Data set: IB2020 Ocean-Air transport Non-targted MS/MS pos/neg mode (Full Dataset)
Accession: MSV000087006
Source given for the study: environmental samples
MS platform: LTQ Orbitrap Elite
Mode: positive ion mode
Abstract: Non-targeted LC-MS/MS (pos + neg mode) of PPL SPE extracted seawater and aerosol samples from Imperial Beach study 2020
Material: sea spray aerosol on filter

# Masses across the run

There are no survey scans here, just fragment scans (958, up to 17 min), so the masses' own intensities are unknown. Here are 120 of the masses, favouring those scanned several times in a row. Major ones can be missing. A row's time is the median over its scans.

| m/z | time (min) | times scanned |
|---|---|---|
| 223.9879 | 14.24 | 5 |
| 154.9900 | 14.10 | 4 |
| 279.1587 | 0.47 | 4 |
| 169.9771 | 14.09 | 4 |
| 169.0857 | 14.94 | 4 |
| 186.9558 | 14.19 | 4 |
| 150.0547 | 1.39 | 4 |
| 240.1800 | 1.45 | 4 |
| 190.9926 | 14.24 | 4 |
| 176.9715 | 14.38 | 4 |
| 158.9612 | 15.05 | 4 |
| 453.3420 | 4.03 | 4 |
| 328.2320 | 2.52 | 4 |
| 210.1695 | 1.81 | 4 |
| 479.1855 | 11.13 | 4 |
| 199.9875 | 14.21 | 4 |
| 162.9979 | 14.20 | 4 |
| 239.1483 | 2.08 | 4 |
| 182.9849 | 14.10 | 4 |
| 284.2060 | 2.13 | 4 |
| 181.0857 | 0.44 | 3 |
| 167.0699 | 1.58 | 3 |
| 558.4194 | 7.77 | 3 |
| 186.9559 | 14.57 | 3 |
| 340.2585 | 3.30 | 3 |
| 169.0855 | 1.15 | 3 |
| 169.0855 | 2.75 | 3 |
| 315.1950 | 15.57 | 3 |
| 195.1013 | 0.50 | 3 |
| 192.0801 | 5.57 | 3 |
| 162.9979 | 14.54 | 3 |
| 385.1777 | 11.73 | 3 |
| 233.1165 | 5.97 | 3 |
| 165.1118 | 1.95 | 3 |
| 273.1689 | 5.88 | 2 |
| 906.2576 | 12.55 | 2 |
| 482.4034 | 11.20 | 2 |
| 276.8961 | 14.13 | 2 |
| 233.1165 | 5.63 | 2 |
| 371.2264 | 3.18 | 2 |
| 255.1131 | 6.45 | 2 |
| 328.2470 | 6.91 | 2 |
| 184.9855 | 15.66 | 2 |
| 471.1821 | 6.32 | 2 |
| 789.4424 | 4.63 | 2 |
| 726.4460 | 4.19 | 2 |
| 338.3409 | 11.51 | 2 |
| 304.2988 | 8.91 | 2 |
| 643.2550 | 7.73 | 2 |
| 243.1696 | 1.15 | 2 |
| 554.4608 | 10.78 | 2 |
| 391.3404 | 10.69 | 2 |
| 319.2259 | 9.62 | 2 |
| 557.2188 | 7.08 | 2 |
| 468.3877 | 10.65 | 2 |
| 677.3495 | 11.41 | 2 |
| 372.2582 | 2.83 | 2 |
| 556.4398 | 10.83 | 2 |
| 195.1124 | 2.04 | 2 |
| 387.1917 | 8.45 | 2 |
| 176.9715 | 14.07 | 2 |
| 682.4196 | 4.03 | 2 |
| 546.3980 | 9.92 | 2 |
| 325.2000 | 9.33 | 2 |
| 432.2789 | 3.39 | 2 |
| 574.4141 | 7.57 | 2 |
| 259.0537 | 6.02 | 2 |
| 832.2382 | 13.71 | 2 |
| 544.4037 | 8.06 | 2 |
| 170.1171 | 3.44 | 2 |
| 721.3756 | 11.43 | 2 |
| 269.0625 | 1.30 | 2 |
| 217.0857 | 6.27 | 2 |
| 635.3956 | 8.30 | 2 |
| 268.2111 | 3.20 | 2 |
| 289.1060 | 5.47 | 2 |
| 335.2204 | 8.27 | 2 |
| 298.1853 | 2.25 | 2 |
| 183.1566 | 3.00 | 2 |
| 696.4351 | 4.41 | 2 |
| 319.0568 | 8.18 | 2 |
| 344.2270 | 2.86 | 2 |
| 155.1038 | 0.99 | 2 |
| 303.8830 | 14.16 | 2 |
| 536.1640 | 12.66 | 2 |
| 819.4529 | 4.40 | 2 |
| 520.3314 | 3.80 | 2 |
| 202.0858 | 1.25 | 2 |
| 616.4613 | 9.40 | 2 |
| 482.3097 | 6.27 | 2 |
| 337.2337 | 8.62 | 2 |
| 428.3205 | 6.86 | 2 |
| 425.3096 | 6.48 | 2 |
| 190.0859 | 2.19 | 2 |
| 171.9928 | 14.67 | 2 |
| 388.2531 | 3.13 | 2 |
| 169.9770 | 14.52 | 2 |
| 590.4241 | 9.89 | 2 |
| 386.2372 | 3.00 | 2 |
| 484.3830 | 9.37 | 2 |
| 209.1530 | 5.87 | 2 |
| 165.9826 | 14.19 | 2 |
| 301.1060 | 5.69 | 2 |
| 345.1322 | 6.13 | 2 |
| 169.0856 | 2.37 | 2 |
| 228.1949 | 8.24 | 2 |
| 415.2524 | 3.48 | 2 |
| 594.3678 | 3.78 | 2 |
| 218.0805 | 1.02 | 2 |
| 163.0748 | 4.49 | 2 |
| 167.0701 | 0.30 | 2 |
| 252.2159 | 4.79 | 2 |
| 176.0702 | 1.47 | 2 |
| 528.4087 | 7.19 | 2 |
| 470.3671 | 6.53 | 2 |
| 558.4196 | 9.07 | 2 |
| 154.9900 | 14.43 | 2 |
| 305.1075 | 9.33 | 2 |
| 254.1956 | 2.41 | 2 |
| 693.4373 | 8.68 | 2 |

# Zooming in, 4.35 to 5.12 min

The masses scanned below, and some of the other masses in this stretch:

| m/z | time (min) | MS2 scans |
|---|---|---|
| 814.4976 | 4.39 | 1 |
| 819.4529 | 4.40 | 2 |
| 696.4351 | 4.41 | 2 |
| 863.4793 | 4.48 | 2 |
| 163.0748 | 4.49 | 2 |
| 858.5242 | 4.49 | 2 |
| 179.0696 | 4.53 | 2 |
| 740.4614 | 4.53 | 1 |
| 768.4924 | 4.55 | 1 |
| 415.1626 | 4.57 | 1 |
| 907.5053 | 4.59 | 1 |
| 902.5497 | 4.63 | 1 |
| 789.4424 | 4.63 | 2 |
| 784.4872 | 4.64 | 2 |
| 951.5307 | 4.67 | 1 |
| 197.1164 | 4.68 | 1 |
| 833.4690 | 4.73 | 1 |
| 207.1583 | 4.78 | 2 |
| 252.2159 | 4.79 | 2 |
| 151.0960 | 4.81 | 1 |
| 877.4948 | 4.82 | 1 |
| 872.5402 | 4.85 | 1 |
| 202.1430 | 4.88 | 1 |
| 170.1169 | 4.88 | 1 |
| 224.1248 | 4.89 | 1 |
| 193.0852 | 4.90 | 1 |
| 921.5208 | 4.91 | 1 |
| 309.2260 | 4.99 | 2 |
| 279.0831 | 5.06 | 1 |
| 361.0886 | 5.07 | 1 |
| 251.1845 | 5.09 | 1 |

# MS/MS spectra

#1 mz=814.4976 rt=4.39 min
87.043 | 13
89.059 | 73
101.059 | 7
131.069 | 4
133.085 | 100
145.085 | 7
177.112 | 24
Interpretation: Likely formula C35H72O19 ([M+NH4]+, ion C35H76NO19+). (p = 0.90).
Peak formulas, by exact mass: m/z 177.112 C8H17O4+; m/z 145.085 C7H13O3+; m/z 133.085 C6H13O3+; m/z 131.069 C6H11O3+; m/z 101.059 C5H9O2+; m/z 89.059 C4H9O2+; m/z 87.043 C4H7O2+
Structure candidates for C35H72O19 [M+NH4]+, most likely first: OCCOCCOCCOCCOCCOCCOCCOCCOCCOCCOCCOCCOCCOCCOCCOCCOCC(O)CO (in silico): 0.08; OCCOCCOCCOCCOCC(COCCOCCOCCO)(COCCOCCOCCOCCO)COCCOCCOCCOCCO: 0.05; other: 0.87

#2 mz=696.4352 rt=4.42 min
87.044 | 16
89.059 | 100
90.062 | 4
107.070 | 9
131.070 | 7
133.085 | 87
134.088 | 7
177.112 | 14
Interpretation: Likely HO-PEG15-OH, OCCOCCOCCOCCOCCOCCOCCOCCOCCOCCOCCOCCOCCOCCOCCO (C30H62O16, [M+NH4]+). (p = 0.89). Likely class: Organooxygen compounds.
Peak formulas, by exact mass: m/z 177.112 C8H17O4+ (*CCOCCOCCOCCO); m/z 133.085 C6H13O3+ (*CCOCCOCCO); m/z 131.070 C6H11O3+; m/z 107.070 C4H11O3+ (*OCCOCCO); m/z 89.059 C4H9O2+ (*CCOCCO); m/z 87.044 C4H7O2+
Structure candidates for C30H62O16 [M+NH4]+, most likely first: HO-PEG15-OH, OCCOCCOCCOCCOCCOCCOCCOCCOCCOCCOCCOCCOCCOCCOCCO: 0.89; other: 0.11

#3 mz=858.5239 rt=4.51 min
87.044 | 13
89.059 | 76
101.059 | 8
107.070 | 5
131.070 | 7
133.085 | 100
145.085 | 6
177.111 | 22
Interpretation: Ion formula probably C37H80NO20+. (p = 0.69).
Peak formulas, by exact mass: m/z 177.111 C8H17O4+; m/z 145.085 C7H13O3+; m/z 133.085 C6H13O3+; m/z 131.070 C6H11O3+; m/z 107.070 C4H11O3+; m/z 101.059 C5H9O2+; m/z 89.059 C4H9O2+; m/z 87.044 C4H7O2+

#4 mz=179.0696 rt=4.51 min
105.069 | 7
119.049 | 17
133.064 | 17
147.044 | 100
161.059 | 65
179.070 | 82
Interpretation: Putatively Coniferyl aldehyde (C10H10O3, [M+H]+): COc1cc(C=CC=O)ccc1O. Compound class: Benzenoids / Phenols.
Peak formulas, by exact mass: m/z 179.070 precursor; m/z 161.059 C10H9O2+ loss of H2O; m/z 147.044 C9H7O2+ coumaroyl acylium; m/z 133.064 C9H9O+ loss of CH2O2; m/z 119.049 C8H7O+ loss of C2H4O2; m/z 105.069 C8H9+ loss of C2H2O3

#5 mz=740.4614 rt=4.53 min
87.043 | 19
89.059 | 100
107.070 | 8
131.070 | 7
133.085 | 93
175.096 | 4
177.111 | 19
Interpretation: Likely HO-PEG16-OH, OCCOCCOCCOCCOCCOCCOCCOCCOCCOCCOCCOCCOCCOCCOCCOCCO (C32H66O17, [M+NH4]+). (p = 0.84). Likely class: Organooxygen compounds.
Peak formulas, by exact mass: m/z 177.111 C8H17O4+ (*CCOCCOCCOCCO); m/z 175.096 C8H15O4+; m/z 133.085 C6H13O3+ (*CCOCCOCCO); m/z 131.070 C6H11O3+; m/z 107.070 C4H11O3+ (*OCCOCCO); m/z 89.059 C4H9O2+ (*CCOCCO); m/z 87.043 C4H7O2+
Structure candidates for C32H66O17 [M+NH4]+, most likely first: HO-PEG16-OH, OCCOCCOCCOCCOCCOCCOCCOCCOCCOCCOCCOCCOCCOCCOCCOCCO: 0.84; other: 0.16

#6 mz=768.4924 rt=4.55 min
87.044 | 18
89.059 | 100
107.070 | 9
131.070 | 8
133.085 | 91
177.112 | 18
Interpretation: Likely formula C34H70O17 ([M+NH4]+, ion C34H74NO17+). (p = 0.90). Likely class: Organooxygen compounds.
Peak formulas, by exact mass: m/z 177.112 C8H17O4+; m/z 133.085 C6H13O3+; m/z 131.070 C6H11O3+; m/z 107.070 C4H11O3+; m/z 89.059 C4H9O2+; m/z 87.044 C4H7O2+
Structure candidates for C34H70O17 [M+NH4]+, most likely first: CCC(CO)(COCCOCCOCCOCCOCCOCCOCCO)COCCOCCOCCOCCOCCOCCOCCO (in silico): 0.07; CCC(COCCOCCOCCOCCO)(COCCOCCOCCOCCOCCO)COCCOCCOCCOCCOCCO (in silico): 0.04; other: 0.89

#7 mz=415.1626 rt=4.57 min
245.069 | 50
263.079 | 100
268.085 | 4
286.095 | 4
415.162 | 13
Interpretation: Likely metal adduct ion. (p = 0.54)

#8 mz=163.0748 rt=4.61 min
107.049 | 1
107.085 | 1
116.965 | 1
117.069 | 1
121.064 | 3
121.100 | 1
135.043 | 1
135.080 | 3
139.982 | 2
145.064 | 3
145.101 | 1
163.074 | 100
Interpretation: Composition C10H11O2+; not identified further. (p = 1.00).
Peak formulas, by exact mass: m/z 163.074 precursor; m/z 145.064 C10H9O+ loss of H2O; m/z 135.080 C9H11O+ loss of CO; m/z 135.043 C8H7O2+ loss of C2H4; m/z 121.064 C8H9O+ loss of C2H2O; m/z 117.069 C9H9+ loss of CH2O2; m/z 107.085 C8H11+ loss of C2O2; m/z 107.049 C7H7O+ loss of C3H4O

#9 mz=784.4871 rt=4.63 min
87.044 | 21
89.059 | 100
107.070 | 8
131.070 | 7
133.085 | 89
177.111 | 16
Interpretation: Likely HO-PEG17-OH, OCCOCCOCCOCCOCCOCCOCCOCCOCCOCCOCCOCCOCCOCCOCCOCCOCCO (C34H70O18, [M+NH4]+). (p = 0.87). Likely class: Organooxygen compounds.
Peak formulas, by exact mass: m/z 177.111 C8H17O4+ (*CCOCCOCCOCCO); m/z 133.085 C6H13O3+ (*CCOCCOCCO); m/z 131.070 C6H11O3+; m/z 107.070 C4H11O3+ (*OCCOCCO); m/z 89.059 C4H9O2+ (*CCOCCO); m/z 87.044 C4H7O2+
Structure candidates for C34H70O18 [M+NH4]+, most likely first: HO-PEG17-OH, OCCOCCOCCOCCOCCOCCOCCOCCOCCOCCOCCOCCOCCOCCOCCOCCOCCO: 0.87; other: 0.13

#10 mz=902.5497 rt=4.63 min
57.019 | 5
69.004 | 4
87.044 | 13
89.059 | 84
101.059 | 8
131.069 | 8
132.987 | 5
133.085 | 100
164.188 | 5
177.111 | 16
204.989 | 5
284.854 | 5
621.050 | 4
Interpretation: Ion formula probably C39H84NO21+. (p = 0.61).
Peak formulas, by exact mass: m/z 177.111 C8H17O4+; m/z 133.085 C6H13O3+; m/z 131.069 C6H11O3+; m/z 101.059 C5H9O2+; m/z 89.059 C4H9O2+; m/z 87.044 C4H7O2+

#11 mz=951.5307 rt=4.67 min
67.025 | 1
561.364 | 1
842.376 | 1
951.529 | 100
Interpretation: Ion formula probably C41H84NaO22+. This ion alone may not settle the call.

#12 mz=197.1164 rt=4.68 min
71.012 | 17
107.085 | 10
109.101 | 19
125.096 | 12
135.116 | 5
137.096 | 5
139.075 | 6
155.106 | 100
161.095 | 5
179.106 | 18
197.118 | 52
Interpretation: Composition C11H17O3+; not identified further. (p = 1.00).
Peak formulas, by exact mass: m/z 197.118 precursor; m/z 179.106 C11H15O2+ loss of H2O; m/z 161.095 C11H13O+ loss of 2 H2O; m/z 155.106 C9H15O2+ loss of C2H2O; m/z 139.075 C8H11O2+ loss of C3H6O; m/z 137.096 C9H13O+ loss of C2H4O2; m/z 135.116 C10H15+ loss of CH2O3; m/z 125.096 C8H13O+ loss of C3H4O2; m/z 109.101 C8H13+ loss of C3H4O3; m/z 107.085 C8H11+ loss of C3H6O3; m/z 71.012 C3H3O2+ loss of C8H14O

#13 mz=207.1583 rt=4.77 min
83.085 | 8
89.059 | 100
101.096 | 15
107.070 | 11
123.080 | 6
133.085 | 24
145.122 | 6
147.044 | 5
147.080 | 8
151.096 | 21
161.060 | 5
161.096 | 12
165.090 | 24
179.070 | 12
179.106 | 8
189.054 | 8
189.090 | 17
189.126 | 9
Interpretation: Tentatively Triethylene glycol monobutyl ether, CCCCOCCOCCOCCO (C10H22O4, [M+H]+). (p = 0.64). Likely class: Organooxygen compounds.
Peak formulas, by exact mass: m/z 151.096 C6H15O4+ loss of C4H8; m/z 145.122 C8H17O2+ loss of C2H6O2; m/z 133.085 C6H13O3+ loss of C4H10O; m/z 123.080 C8H11O+; m/z 107.070 C4H11O3+ loss of C6H12O; m/z 101.096 C6H13O+ loss of C4H10O3; m/z 89.059 C4H9O2+ loss of C6H14O2; m/z 83.085 C6H11+
Structure candidates for C10H22O4 [M+H]+, most likely first: Triethylene glycol monobutyl ether, CCCCOCCOCCOCCO: 0.64; other: 0.36

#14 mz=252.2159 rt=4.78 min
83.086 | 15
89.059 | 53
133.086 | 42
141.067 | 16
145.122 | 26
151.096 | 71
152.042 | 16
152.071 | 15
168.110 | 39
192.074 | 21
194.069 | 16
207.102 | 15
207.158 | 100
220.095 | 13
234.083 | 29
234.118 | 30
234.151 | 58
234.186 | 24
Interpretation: Likely formula C12H26O4 ([M+NH4]+, ion C12H30NO4+).

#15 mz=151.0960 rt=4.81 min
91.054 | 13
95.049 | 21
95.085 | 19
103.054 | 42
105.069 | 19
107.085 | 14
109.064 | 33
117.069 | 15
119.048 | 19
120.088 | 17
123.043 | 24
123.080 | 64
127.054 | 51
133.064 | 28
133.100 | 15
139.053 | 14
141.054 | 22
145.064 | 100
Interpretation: Composition C6H15O4+; not identified further. A better scan would help confirm this.

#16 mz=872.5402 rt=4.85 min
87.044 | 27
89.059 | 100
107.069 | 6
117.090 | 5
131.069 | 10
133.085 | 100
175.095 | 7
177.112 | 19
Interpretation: Likely OCCOCCOCCOCCOCCOCCOCCOCCOCCOCCOCCOCCOCCOCCOCCOCCOCCOCCOCCO (C38H78O20, [M+NH4]+). (p = 0.73). Likely class: Organooxygen compounds.
Peak formulas, by exact mass: m/z 177.112 C8H17O4+ (*CCOCCOCCOCCO); m/z 175.095 C8H15O4+; m/z 133.085 C6H13O3+ (*CCOCCOCCO); m/z 131.069 C6H11O3+; m/z 117.090 C6H13O2+; m/z 107.069 C4H11O3+ (*OCCOCCO); m/z 89.059 C4H9O2+ (*CCOCCO); m/z 87.044 C4H7O2+
Structure candidates for C38H78O20 [M+NH4]+, most likely first: OCCOCCOCCOCCOCCOCCOCCOCCOCCOCCOCCOCCOCCOCCOCCOCCOCCOCCOCCO: 0.73; other: 0.27

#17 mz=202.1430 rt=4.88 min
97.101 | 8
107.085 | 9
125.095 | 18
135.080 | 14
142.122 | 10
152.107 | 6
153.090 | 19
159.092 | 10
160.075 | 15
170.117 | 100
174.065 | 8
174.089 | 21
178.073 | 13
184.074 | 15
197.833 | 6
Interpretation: Ion formula probably C10H20NO3+. (p = 0.51).
Peak formulas, by exact mass: m/z 170.117 C9H16NO2+ loss of CH4O; m/z 153.090 C9H13O2+; m/z 152.107 C9H14NO+; m/z 142.122 C8H16NO+ loss of C2H4O2; m/z 135.080 C9H11O+; m/z 125.095 C8H13O+ loss of C2H7NO2; m/z 107.085 C8H11+; m/z 97.101 C7H13+ loss of C3H7NO3

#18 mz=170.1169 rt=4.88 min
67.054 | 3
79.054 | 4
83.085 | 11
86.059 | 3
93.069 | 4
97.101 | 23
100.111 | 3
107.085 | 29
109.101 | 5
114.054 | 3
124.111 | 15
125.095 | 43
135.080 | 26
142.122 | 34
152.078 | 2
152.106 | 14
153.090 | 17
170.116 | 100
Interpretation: Composition C9H16NO2+; not identified further. (p = 1.00).
Peak formulas, by exact mass: m/z 170.116 precursor; m/z 153.090 C9H13O2+ loss of NH3; m/z 152.106 C9H14NO+ loss of H2O; m/z 142.122 C8H16NO+ loss of CO; m/z 135.080 C9H11O+ loss of H2O + NH3; m/z 125.095 C8H13O+ loss of CH3NO; m/z 124.111 C8H14N+ loss of CH2O2; m/z 114.054 C5H8NO2+ loss of C4H8; m/z 109.101 C8H13+ loss of CH3NO2; m/z 107.085 C8H11+ loss of CH5NO2; m/z 100.111 C6H14N+ loss of C3H2O2; m/z 97.101 C7H13+ loss of C2H3NO2; m/z 93.069 C7H9+ loss of C2H7NO2; m/z 86.059 C4H8NO+ loss of C5H8O; m/z 83.085 C6H11+ loss of C3H5NO2; m/z 79.054 C6H7+ loss of C3H9NO2; m/z 67.054 C5H7+ loss of C4H9NO2

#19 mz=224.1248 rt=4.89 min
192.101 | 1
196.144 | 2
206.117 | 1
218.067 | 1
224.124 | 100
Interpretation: Composition C10H19NNaO3+; not identified further. This ion alone may not settle the call.

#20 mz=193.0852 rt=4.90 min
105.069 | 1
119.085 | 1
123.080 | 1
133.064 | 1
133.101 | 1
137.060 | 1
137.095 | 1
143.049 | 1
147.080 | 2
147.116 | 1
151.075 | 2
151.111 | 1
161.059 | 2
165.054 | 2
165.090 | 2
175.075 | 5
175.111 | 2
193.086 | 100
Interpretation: Likely formula C11H12O3 ([M+H]+, ion C11H13O3+). (p = 0.78).
Peak formulas, by exact mass: m/z 193.086 precursor; m/z 175.075 C11H11O2+ loss of H2O; m/z 165.090 C10H13O2+ loss of CO; m/z 165.054 C9H9O3+ loss of C2H4; m/z 161.059 C10H9O2+ loss of CH4O; m/z 151.075 C9H11O2+ loss of C2H2O; m/z 147.080 C10H11O+ loss of CH2O2; m/z 143.049 C10H7O+; m/z 137.095 C9H13O+ loss of C2O2; m/z 137.060 C8H9O2+ loss of C3H4O; m/z 133.064 C9H9O+ loss of C2H4O2; m/z 123.080 C8H11O+ loss of C3H2O2; m/z 119.085 C9H11+ loss of C2H2O3; m/z 105.069 C8H9+ loss of C3H4O3

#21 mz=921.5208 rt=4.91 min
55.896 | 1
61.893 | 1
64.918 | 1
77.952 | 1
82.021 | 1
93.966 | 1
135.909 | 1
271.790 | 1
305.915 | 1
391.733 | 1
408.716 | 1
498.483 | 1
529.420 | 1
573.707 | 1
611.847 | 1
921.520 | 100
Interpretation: Ion formula probably C40H82NaO21+. A better scan would help confirm this.

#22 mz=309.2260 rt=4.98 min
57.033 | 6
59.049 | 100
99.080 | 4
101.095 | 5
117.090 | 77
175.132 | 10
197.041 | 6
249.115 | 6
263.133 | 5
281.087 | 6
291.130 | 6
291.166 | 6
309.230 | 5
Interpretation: Likely formula C15H32O6 ([M+H]+, ion C15H33O6+). (p = 0.96). Likely class: Organooxygen compounds.
Peak formulas, by exact mass: m/z 175.132 C9H19O3+ loss of C6H14O3; m/z 117.090 C6H13O2+ loss of C9H20O4; m/z 101.095 C6H13O+; m/z 99.080 C6H11O+; m/z 59.049 C3H7O+; m/z 57.033 C3H5O+

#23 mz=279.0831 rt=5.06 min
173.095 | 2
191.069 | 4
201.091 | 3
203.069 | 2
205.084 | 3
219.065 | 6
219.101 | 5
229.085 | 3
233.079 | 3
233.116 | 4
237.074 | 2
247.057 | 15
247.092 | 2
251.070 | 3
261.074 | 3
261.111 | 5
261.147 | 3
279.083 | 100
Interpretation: Likely formula C12H16O6 ([M+Na]+, ion C12H16NaO6+).

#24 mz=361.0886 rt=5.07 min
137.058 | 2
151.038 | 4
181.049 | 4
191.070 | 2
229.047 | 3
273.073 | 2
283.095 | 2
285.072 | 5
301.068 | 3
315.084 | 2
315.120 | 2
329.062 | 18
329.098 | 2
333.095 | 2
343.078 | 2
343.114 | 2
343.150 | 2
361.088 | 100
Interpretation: Ion formula probably C16H18NaO8+. (p = 0.59).
Peak formulas, by exact mass: m/z 361.088 precursor; m/z 343.078 C16H16NaO7+ loss of H2O; m/z 329.062 C15H14NaO7+ loss of CH4O; m/z 315.084 C15H16NaO6+ loss of CH2O2; m/z 301.068 C14H14NaO6+ loss of C2H4O2; m/z 285.072 C14H14NaO5+ loss of C2H4O3; m/z 273.073 C13H14NaO5+ loss of C3H4O3; m/z 229.047 C11H10NaO4+ loss of C5H8O4; m/z 191.070 C11H11O3+ loss of C5H7NaO5; m/z 181.049 C9H9O4+ loss of C7H9NaO4; m/z 151.038 C8H7O3+; m/z 137.058 C8H9O2+

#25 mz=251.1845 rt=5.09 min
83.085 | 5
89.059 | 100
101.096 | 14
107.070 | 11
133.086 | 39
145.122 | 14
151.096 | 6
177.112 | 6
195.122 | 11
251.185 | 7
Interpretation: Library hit: Tetraethyleneglycol monobutyl ether; C12H26O5; [M+H]+; CCCCOCCOCCOCCOCCO. Stereochemistry is not determined.
Peak formulas, by exact mass: m/z 251.185 precursor; m/z 195.122 C8H19O5+ (*OCCOCCOCCOCCO); m/z 177.112 C8H17O4+ (*CCOCCOCCOCCO); m/z 151.096 C6H15O4+ (*OCCOCCOCCO); m/z 145.122 C8H17O2+ (*CCOCCOCCCC); m/z 133.086 C6H13O3+ (*CCOCCOCCO); m/z 107.070 C4H11O3+ (*OCCOCCO); m/z 101.096 C6H13O+ (*CCOCCCC); m/z 89.059 C4H9O2+ (*CCOCCO); m/z 83.085 C6H11+

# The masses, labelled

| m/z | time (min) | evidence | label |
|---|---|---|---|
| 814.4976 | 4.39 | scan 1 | probably C35H72O19 [M+NH4]+, in a PEG-type series, so probably a contaminant |
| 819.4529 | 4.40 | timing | probably [M+Na]+ of the molecule that gives 814.4976 (C35H72O19), in a PEG-type series, so probably a contaminant |
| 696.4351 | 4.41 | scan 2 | likely HO-PEG15-OH, C30H62O16 [M+NH4]+, usually a lab contaminant |
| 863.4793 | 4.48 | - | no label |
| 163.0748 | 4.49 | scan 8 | C10H11O2+ |
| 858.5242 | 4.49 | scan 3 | tentatively C37H80NO20+, in a PEG-type series, so probably a contaminant |
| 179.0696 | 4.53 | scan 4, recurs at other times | putatively Coniferyl aldehyde, C10H10O3 [M+H]+ (perhaps background, or a peak's tail) |
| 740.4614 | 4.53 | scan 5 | likely HO-PEG16-OH, C32H66O17 [M+NH4]+, usually a lab contaminant |
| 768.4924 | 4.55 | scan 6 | probably C34H70O17 [M+NH4]+ |
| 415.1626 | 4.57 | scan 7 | probably a metal adduct ion |
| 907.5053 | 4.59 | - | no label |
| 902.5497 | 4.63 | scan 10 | tentatively C39H84NO21+, in a PEG-type series, so probably a contaminant |
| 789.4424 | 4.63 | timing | probably [M+Na]+ of the molecule that gives 784.4872 (likely HO-PEG17-OH), usually a lab contaminant |
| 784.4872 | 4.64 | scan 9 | likely HO-PEG17-OH, C34H70O18 [M+NH4]+, usually a lab contaminant |
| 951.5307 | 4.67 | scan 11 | tentatively C41H84NaO22+ |
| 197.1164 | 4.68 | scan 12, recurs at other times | C11H17O3+ (perhaps background, or a peak's tail) |
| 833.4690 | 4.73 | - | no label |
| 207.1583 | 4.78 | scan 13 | tentatively Triethylene glycol monobutyl ether, C10H22O4 [M+H]+, usually a lab contaminant |
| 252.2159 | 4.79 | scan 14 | probably C12H26O4 [M+NH4]+ |
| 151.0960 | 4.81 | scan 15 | probably C6H15O4+ |
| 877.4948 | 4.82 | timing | probably [M+Na]+ of the molecule that gives 872.5402 (C38H78O20), usually a lab contaminant |
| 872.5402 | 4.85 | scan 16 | likely OCCOCCOCCOCCOCCOCCOCCOCCOCCOCCOCCOCCOCCOCCOCCOCCOCCOCCOCCO, C38H78O20 [M+NH4]+, usually a lab contaminant |
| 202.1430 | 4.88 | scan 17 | tentatively C10H20NO3+ |
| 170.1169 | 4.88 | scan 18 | C9H16NO2+ |
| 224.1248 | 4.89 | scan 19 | probably C10H19NNaO3+ |
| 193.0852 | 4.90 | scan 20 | probably C11H12O3 [M+H]+ |
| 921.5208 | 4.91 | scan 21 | tentatively C40H82NaO21+ |
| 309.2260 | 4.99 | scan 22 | probably C15H32O6 [M+H]+ |
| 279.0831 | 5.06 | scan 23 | probably C12H16O6 [M+Na]+ |
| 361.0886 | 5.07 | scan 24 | tentatively C16H18NaO8+ |
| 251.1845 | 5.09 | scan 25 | putatively Tetraethyleneglycol monobutyl ether, C12H26O5 [M+H]+, usually a lab contaminant |

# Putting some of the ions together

- At 4.39 min, 2 masses probably come from one molecule, C35H72O19, in a PEG-type series, so probably a contaminant: 814.4976 [M+NH4]+ and 819.4529 [M+Na]+.
- At 4.64 min, 2 masses probably come from one molecule, likely HO-PEG17-OH (C34H70O18), usually a lab contaminant: 784.4872 [M+NH4]+ and 789.4424 [M+Na]+.
- At 4.85 min, 2 masses probably come from one molecule, likely OCCOCCOCCOCCOCCOCCOCCOCCOCCOCCOCCOCCOCCOCCOCCOCCOCCOCCOCCO (C38H78O20), usually a lab contaminant: 872.5402 [M+NH4]+ and 877.4948 [M+Na]+.